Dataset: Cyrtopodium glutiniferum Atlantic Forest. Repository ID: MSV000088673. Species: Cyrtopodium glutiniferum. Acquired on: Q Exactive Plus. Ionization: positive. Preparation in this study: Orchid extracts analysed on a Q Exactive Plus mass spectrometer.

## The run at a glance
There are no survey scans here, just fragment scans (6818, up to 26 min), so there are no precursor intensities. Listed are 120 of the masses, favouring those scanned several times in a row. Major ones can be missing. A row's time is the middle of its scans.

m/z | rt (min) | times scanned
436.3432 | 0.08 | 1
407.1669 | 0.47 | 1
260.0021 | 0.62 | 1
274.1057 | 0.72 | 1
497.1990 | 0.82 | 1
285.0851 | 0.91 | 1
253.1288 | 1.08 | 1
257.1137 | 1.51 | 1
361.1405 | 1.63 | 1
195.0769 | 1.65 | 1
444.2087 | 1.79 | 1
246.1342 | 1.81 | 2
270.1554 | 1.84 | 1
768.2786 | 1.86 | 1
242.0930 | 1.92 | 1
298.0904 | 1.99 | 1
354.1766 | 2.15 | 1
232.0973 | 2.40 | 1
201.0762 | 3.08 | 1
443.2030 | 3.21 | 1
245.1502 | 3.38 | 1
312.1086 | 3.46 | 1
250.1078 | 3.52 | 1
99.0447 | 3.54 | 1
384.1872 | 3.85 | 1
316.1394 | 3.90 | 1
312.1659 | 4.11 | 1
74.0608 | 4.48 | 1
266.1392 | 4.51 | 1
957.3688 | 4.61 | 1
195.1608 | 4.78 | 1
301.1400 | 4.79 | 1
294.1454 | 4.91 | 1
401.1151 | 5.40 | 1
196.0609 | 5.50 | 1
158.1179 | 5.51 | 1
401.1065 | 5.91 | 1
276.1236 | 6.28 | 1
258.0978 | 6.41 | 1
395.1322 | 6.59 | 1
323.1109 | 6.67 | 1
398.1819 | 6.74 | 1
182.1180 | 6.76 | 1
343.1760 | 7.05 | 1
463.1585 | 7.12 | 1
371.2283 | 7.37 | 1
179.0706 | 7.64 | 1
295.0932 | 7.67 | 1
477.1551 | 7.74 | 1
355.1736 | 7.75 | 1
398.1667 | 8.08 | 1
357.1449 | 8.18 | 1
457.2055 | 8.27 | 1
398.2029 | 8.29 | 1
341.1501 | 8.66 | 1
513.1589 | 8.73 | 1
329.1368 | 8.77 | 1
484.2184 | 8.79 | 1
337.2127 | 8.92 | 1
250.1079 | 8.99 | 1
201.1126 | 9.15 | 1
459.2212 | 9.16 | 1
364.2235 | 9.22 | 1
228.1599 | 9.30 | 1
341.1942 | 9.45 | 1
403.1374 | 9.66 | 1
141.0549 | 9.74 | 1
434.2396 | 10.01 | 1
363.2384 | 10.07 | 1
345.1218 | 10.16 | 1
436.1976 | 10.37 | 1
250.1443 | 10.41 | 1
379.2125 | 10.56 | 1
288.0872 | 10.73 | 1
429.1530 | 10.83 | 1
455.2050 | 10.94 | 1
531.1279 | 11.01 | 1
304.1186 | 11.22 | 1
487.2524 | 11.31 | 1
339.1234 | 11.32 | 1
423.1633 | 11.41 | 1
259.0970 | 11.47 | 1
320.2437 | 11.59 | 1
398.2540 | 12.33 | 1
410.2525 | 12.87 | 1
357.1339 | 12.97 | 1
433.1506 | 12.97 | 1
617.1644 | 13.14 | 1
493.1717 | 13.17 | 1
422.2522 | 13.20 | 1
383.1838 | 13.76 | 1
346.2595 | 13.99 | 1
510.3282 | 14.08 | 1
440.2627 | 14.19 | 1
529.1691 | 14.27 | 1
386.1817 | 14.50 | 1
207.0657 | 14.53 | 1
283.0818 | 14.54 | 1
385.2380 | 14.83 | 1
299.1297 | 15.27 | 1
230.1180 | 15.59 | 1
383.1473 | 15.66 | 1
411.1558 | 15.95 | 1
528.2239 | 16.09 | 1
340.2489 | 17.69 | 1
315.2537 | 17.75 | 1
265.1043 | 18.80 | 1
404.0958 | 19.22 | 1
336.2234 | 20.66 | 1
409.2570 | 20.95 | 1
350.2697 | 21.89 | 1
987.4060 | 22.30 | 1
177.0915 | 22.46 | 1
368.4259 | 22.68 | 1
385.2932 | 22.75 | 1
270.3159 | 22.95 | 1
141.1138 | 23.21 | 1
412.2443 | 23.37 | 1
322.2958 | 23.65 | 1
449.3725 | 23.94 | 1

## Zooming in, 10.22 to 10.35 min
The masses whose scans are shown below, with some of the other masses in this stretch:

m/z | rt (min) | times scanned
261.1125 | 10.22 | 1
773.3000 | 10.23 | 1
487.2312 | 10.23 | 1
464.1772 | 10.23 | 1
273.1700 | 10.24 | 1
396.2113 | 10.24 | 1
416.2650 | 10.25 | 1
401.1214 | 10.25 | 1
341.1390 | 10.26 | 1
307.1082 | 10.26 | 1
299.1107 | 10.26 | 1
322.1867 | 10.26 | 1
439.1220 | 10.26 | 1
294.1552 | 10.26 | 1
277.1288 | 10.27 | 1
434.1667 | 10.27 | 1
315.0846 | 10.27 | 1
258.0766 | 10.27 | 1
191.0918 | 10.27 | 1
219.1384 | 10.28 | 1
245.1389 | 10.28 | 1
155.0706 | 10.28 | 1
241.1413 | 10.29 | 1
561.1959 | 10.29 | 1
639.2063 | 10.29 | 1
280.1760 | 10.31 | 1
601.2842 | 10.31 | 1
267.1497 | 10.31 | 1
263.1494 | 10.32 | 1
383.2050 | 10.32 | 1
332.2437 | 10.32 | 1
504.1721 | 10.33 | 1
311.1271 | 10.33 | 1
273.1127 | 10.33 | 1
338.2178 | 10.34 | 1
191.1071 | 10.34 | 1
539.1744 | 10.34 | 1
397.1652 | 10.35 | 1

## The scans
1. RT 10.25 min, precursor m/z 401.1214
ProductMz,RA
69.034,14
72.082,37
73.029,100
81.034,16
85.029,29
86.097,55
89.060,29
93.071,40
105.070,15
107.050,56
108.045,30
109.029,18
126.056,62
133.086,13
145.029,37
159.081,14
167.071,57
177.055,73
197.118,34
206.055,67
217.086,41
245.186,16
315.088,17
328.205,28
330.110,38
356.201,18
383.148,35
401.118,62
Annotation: Low-mass fragments fit 126.056 C6H8NO2+, 109.029 C6H5O2+, 108.045 C6H6NO+, 107.050 C7H7O+, 105.070 C8H9+, 93.071 C7H9+, 89.060 C4H9O2+, 86.097 C5H12N+, 85.029 C4H5O2+, 81.034 C5H5O+, 72.082 C4H10N+.

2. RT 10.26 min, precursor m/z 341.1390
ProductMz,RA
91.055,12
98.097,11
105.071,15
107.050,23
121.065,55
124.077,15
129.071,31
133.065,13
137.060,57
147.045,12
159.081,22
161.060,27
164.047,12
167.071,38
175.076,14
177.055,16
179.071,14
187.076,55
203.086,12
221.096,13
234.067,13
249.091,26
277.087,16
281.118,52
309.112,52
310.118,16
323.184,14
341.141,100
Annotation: The ion is C20H21O5+. (p = 1.00).
Annotated peaks: 91.055 C7H7+; 105.071 C8H9+; 107.050 C7H7O+; 121.065 C8H9O+; 129.071 C10H9+; 133.065 C9H9O+; 137.060 C8H9O2+; 147.045 C9H7O2+; 159.081 C11H11O+; 161.060 C10H9O2+; 164.047 C9H8O3+•; 167.071 C9H11O3+; 175.076 C11H11O2+; 177.055 C10H9O3+; 179.071 C10H11O3+; 187.076 C12H11O2+; 277.087 C18H13O3+; 281.118 C18H17O3+ (C2H4O2 lost); 341.141 precursor

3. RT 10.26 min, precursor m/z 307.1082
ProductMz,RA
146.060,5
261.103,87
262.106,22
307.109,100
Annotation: Likely formula C18H14N2O3 ([M+H]+, ion C18H15N2O3+). (p = 0.93).
Annotated peaks: 146.060 C9H8NO+; 261.103 C17H13N2O+ (CH2O2 lost); 307.109 precursor

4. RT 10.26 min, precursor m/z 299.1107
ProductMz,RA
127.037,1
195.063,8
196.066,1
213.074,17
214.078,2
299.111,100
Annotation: Likely 3R-[3R-(3R-Hydroxybutyryloxy)-butyryloxy)buteric acid, CC(O)CC(=O)OC(C)CC(=O)OC(C)CC(=O)O (C12H20O7, [M+Na]+). (p = 0.71).
Chance of each structure for C12H20O7 [M+Na]+: 3R-[3R-(3R-Hydroxybutyryloxy)-butyryloxy)buteric acid, CC(O)CC(=O)OC(C)CC(=O)OC(C)CC(=O)O: 0.71; other: 0.29
Annotated peaks: 127.037 C4H8NaO3+; 195.063 C8H12NaO4+; 213.074 C8H14NaO5+ (C4H6O2 lost); 299.111 precursor

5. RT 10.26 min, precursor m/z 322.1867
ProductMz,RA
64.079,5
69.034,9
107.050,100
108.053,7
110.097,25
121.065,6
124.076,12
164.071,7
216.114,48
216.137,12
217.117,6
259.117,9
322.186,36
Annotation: Low-mass fragments fit 110.097 C7H12N+, 107.050 C7H7O+, 69.034 C4H5O+.

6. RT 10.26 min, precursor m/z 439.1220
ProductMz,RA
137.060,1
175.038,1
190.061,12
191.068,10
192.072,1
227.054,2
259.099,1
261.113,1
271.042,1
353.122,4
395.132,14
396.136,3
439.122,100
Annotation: Likely formula C18H24O11 ([M+Na]+, ion C18H24NaO11+). (p = 0.96).
Chance of each structure for C18H24O11 [M+Na]+: COc1cc(C)cc(OC)c1OC1OC(COC(=O)CC(=O)O)C(O)C(O)C1O (in silico): 0.15; COc1cc(CCO)ccc1OC1OC(COC(=O)CC(=O)O)C(O)C(O)C1O (in silico): 0.03; other: 0.82
Annotated peaks: 137.060 C8H9O2+; 175.038 C8H8NaO3+; 190.061 C9H11NaO3+•; 191.068 C9H12NaO3+; 227.054 C8H12NaO6+; 259.099 C15H15O4+; 261.113 C15H17O4+; 353.122 C15H22NaO8+ (C3H2O3 lost); 439.122 precursor

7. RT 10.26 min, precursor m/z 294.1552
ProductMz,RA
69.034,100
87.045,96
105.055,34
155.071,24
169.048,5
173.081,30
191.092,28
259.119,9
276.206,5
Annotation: Comes out with scan 4, and the two masses fit one molecule, C12H20O7, as [M+Na]+ there and [M+NH4]+ here. Likely 3R-[3R-(3R-Hydroxybutyryloxy)-butyryloxy)buteric acid, CC(O)CC(=O)OC(C)CC(=O)OC(C)CC(=O)O (C12H20O7, [M+NH4]+). (p = 0.71).
Chance of each structure for C12H20O7 [M+NH4]+: 3R-[3R-(3R-Hydroxybutyryloxy)-butyryloxy)buteric acid, CC(O)CC(=O)OC(C)CC(=O)OC(C)CC(=O)O: 0.71; 2-[3-(4-hydroxybutanoyloxy)butanoyloxy]butanoic acid, CCC(OC(=O)CC(C)OC(=O)CCCO)C(=O)O: 0.04; other: 0.25
Annotated peaks: 69.034 C4H5O+; 87.045 C4H7O2+; 105.055 C4H9O3+; 155.071 C8H11O3+; 173.081 C8H13O4+; 191.092 C8H15O5+; 259.119 C12H19O6+ (H2O + NH3 lost)

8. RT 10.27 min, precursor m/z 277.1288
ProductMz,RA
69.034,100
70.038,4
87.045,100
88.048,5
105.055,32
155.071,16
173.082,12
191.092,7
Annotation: Appears at about the same time as scan 4, and the two masses fit one molecule, C12H20O7, as [M+Na]+ there and [M+H]+ here. Likely 3R-[3R-(3R-Hydroxybutyryloxy)-butyryloxy)buteric acid, CC(O)CC(=O)OC(C)CC(=O)OC(C)CC(=O)O (C12H20O7, [M+H]+). (p = 0.76).
Chance of each structure for C12H20O7 [M+H]+: 3R-[3R-(3R-Hydroxybutyryloxy)-butyryloxy)buteric acid, CC(O)CC(=O)OC(C)CC(=O)OC(C)CC(=O)O: 0.76; other: 0.24
Annotated peaks: 69.034 C4H5O+; 87.045 C4H7O2+; 105.055 C4H9O3+; 155.071 C8H11O3+; 173.082 C8H13O4+; 191.092 C8H15O5+ (C4H6O2 lost)

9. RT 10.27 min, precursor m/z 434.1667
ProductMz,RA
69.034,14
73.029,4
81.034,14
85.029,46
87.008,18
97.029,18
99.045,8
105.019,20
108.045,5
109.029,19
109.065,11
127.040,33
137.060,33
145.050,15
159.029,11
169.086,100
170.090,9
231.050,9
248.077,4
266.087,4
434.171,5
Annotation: Appears at about the same time as scan 6, and together they fit one molecule, C18H24O11, as [M+Na]+ there and [M+NH4]+ here. So this ion is probably C18H28NO11+.
Annotated peaks: 69.034 C4H5O+; 73.029 C3H5O2+; 81.034 C5H5O+; 85.029 C4H5O2+; 87.008 C3H3O3+; 97.029 C5H5O2+; 99.045 C5H7O2+; 105.019 C3H5O4+; 109.029 C6H5O2+; 109.065 C7H9O+; 127.040 C6H7O3+; 137.060 C8H9O2+; 145.050 C6H9O4+; 159.029 C6H7O5+; 169.086 C9H13O3+; 248.077 C9H14NO7+; 434.171 precursor

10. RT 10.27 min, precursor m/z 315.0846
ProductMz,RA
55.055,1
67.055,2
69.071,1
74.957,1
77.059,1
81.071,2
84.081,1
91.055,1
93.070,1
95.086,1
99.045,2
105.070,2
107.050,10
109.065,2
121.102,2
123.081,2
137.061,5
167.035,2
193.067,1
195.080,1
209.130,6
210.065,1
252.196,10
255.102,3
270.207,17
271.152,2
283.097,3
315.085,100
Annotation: Appears at about the same time as scan 4, and the two masses fit one molecule, C12H20O7, as [M+Na]+ there and [M+K]+ here. The ion is then C12H20KO7+.

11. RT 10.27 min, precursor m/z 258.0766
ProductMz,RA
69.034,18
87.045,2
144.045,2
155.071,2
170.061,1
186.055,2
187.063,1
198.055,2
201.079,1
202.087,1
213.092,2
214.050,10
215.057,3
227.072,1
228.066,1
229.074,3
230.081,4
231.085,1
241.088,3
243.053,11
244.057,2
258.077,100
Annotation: Likely formula C14H11NO4 ([M+H]+, ion C14H12NO4+). (p = 0.90).
Chance of each structure for C14H11NO4 [M+H]+: 2,3-dimethoxy-9H-carbazole-1,4-dione, COC1=C(OC)C(=O)c2c([nH]c3ccccc23)C1=O: 0.23; 4-Demethoxymichigazone, COc1cc2nc3cc(CO)ccc3oc-2cc1=O: 0.10; 7-hydroxy-3-methoxy-6-methyl-9H-carbazole-1,4-dione, COC1=CC(=O)c2[nH]c3cc(O)c(C)cc3c2C1=O: 0.03; other: 0.64
Annotated peaks: 69.034 C4H5O+; 87.045 C4H7O2+; 144.045 C9H6NO+; 170.061 C11H8NO+ (C3H4O3 lost); 186.055 C11H8NO2+ (C3H4O2 lost); 202.087 C12H12NO2+ (C2O2 lost); 214.050 C12H8NO3+ (C2H4O lost); 229.074 C13H11NO3+•; 230.081 C13H12NO3+ (CO lost); 243.053 C13H9NO4+•; 258.077 precursor

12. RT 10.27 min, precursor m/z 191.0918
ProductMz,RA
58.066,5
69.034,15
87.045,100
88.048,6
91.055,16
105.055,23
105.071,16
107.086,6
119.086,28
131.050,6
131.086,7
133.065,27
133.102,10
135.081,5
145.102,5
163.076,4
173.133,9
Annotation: Likely formula C8H14O5 ([M+H]+, ion C8H15O5+). (p = 0.82).
Annotated peaks: 69.034 C4H5O+; 87.045 C4H7O2+; 91.055 C7H7+; 105.055 C4H9O3+ (C4H6O2 lost)

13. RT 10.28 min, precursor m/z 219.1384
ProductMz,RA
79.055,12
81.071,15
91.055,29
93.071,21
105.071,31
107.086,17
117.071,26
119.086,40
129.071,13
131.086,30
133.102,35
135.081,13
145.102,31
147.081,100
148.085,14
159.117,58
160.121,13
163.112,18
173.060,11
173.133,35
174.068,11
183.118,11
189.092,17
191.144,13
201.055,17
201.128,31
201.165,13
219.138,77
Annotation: The ion is C14H19O2+. (p = 1.00).
Annotated peaks: 79.055 C6H7+; 81.071 C6H9+; 91.055 C7H7+; 93.071 C7H9+; 105.071 C8H9+; 107.086 C8H11+; 117.071 C9H9+; 119.086 C9H11+; 129.071 C10H9+ (C4H10O2 lost); 131.086 C10H11+ (C4H8O2 lost); 133.102 C10H13+ (C4H6O2 lost); 135.081 C9H11O+ (C5H8O lost); 145.102 C11H13+ (C3H6O2 lost); 147.081 C10H11O+ (C4H8O lost); 159.117 C12H15+ (C2H4O2 lost); 163.112 C11H15O+ (C3H4O lost); 173.133 C13H17+ (CH2O2 lost); 183.118 C14H15+ (2 H2O lost); 189.092 C12H13O2+ (C2H6 lost); 191.144 C13H19O+ (CO lost); 201.128 C14H17O+ (H2O lost); 219.138 precursor

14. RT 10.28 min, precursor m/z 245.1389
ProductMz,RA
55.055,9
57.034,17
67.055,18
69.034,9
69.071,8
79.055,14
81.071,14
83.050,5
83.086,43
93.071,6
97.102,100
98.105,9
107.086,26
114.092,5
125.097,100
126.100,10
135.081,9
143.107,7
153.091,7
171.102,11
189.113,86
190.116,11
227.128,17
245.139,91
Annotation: The ion is C12H21O5+. Possibly formed in the source. (p = 1.00).
Annotated peaks: 55.055 C4H7+; 57.034 C3H5O+; 67.055 C5H7+; 69.034 C4H5O+; 69.071 C5H9+; 79.055 C6H7+; 81.071 C6H9+; 83.050 C5H7O+; 83.086 C6H11+; 93.071 C7H9+; 97.102 C7H13+; 107.086 C8H11+; 125.097 C8H13O+; 135.081 C9H11O+; 143.107 C8H15O2+; 153.091 C9H13O2+ (C3H8O3 lost); 171.102 C9H15O3+ (C3H6O2 lost); 189.113 C9H17O4+ (C3H4O lost); 227.128 C12H19O4+ (H2O lost); 245.139 precursor

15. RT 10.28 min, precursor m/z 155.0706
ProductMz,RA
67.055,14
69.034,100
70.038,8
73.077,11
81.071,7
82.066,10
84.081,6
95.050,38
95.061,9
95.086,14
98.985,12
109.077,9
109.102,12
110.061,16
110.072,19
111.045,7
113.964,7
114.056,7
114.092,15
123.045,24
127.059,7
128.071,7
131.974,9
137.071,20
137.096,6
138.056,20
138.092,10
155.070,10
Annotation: The ion is C8H11O3+. (p = 0.98).
Annotated peaks: 67.055 C5H7+ (C3H4O3 lost); 69.034 C4H5O+ (C4H6O2 lost); 81.071 C6H9+ (C2H2O3 lost); 95.050 C6H7O+ (C2H4O2 lost); 111.045 C6H7O2+ (C2H4O lost); 123.045 C7H7O2+ (CH4O lost); 155.070 precursor

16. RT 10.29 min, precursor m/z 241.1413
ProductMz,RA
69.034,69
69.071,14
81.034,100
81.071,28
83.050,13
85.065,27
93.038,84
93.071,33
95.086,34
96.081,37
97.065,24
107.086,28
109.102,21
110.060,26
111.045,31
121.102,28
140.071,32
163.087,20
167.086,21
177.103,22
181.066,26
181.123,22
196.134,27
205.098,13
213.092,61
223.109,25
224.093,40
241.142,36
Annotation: Best ion formula, uncertain: C11H22NaO4+. (p = 0.61).
Annotated peaks: 69.034 C4H5O+; 69.071 C5H9+; 81.034 C5H5O+; 81.071 C6H9+; 83.050 C5H7O+; 85.065 C5H9O+; 93.071 C7H9+; 95.086 C7H11+; 97.065 C6H9O+; 107.086 C8H11+; 109.102 C8H13+; 111.045 C6H7O2+; 121.102 C9H13+; 181.123 C11H17O2+; 241.142 precursor

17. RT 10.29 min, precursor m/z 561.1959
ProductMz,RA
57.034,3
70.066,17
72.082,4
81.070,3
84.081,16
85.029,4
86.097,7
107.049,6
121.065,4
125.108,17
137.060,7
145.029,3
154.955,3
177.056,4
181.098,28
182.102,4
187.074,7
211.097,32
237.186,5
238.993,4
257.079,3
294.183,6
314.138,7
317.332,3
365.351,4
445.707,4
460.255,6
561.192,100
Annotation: Low-mass fragments fit 137.060 C8H9O2+, 125.108 C7H13N2+, 121.065 C8H9O+, 107.049 C7H7O+, 86.097 C5H12N+, 85.029 C4H5O2+, 84.081 C5H10N+, 81.070 C6H9+, 72.082 C4H10N+, 70.066 C4H8N+.

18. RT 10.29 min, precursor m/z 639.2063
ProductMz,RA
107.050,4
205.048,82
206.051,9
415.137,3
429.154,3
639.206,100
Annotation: Likely formula C31H36O13 ([M+Na]+, ion C31H36NaO13+). (p = 0.97).
Annotated peaks: 107.050 C7H7O+; 205.048 C9H10NaO4+; 429.154 C21H26NaO8+; 639.206 precursor

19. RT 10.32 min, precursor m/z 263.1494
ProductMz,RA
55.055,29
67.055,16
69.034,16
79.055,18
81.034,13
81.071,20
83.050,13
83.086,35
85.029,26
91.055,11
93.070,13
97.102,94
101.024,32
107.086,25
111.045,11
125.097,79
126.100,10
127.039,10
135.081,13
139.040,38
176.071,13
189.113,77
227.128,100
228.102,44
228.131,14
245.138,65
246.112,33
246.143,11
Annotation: Probably MG 9:1;O2, C12H22O6, as [M+H]+. (p = 0.74).
Annotated peaks: 55.055 C4H7+; 67.055 C5H7+; 69.034 C4H5O+; 79.055 C6H7+; 81.034 C5H5O+; 81.071 C6H9+; 83.050 C5H7O+; 83.086 C6H11+; 85.029 C4H5O2+; 91.055 C7H7+; 93.070 C7H9+; 97.102 C7H13+; 101.024 C4H5O3+; 107.086 C8H11+; 111.045 C6H7O2+; 125.097 C8H13O+; 127.039 C6H7O3+; 135.081 C9H11O+; 139.040 C7H7O3+; 189.113 C9H17O4+ (C3H6O2 lost); 227.128 C12H19O4+ (2 H2O lost)

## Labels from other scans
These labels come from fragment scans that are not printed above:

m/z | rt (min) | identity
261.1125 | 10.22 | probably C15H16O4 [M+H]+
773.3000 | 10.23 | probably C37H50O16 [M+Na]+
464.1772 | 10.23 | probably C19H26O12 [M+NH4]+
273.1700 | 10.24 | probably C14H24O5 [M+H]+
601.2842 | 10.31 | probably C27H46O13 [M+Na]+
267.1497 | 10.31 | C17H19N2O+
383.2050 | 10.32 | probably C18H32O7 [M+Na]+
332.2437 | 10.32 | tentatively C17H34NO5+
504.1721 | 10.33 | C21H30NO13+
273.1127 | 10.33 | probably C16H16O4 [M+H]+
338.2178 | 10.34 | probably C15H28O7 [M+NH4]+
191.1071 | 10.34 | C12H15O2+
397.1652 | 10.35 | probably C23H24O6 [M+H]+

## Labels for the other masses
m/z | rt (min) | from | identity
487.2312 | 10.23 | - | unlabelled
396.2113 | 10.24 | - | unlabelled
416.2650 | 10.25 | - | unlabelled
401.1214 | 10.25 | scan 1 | unlabelled
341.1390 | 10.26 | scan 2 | C20H21O5+
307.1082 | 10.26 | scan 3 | probably C18H14N2O3 [M+H]+
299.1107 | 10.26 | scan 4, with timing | probably [M+Na]+ of the molecule that gives 277.1288 (C12H20O7)
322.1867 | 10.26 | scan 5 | unlabelled
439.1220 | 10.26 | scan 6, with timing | probably [M+Na]+ of the molecule that gives 434.1667 (C18H24O11)
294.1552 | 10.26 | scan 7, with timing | probably [M+NH4]+ of the molecule that gives 277.1288 (C12H20O7)
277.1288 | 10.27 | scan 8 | likely 3R-[3R-(3R-Hydroxybutyryloxy)-butyryloxy)buteric acid, C12H20O7 [M+H]+
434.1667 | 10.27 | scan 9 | probably C18H24O11 [M+NH4]+
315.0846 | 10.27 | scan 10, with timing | probably [M+K]+ of the molecule that gives 277.1288 (C12H20O7)
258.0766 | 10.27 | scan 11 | probably C14H11NO4 [M+H]+
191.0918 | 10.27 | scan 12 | probably C8H14O5 [M+H]+
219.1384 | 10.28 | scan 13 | C14H19O2+
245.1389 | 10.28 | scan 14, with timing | probably [M+H-H2O]+ of the molecule that gives 263.1494 (likely MG 9:1;O2)
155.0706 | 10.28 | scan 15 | C8H11O3+
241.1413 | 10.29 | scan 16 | tentatively C11H22NaO4+
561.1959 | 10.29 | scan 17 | unlabelled
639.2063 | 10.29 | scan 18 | probably C31H36O13 [M+Na]+
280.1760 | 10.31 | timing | probably [M+NH4]+ of the molecule that gives 263.1494 (likely MG 9:1;O2)
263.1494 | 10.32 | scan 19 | likely MG 9:1;O2, C12H22O6 [M+H]+
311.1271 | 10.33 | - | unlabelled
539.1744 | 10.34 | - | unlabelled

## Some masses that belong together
- At 10.27 min, 4 masses probably come from one molecule, likely 3R-[3R-(3R-Hydroxybutyryloxy)-butyryloxy)buteric acid (C12H20O7): 277.1288 [M+H]+, 299.1107 [M+Na]+, 294.1552 [M+NH4]+ and 315.0846 [M+K]+.
- At 10.27 min, 2 masses probably come from one molecule, C18H24O11: 434.1667 [M+NH4]+ and 439.1220 [M+Na]+.
- At 10.32 min, 3 masses probably come from one molecule, likely MG 9:1;O2 (C12H22O6): 263.1494 [M+H]+, 280.1760 [M+NH4]+ and 245.1389 [M+H-H2O]+.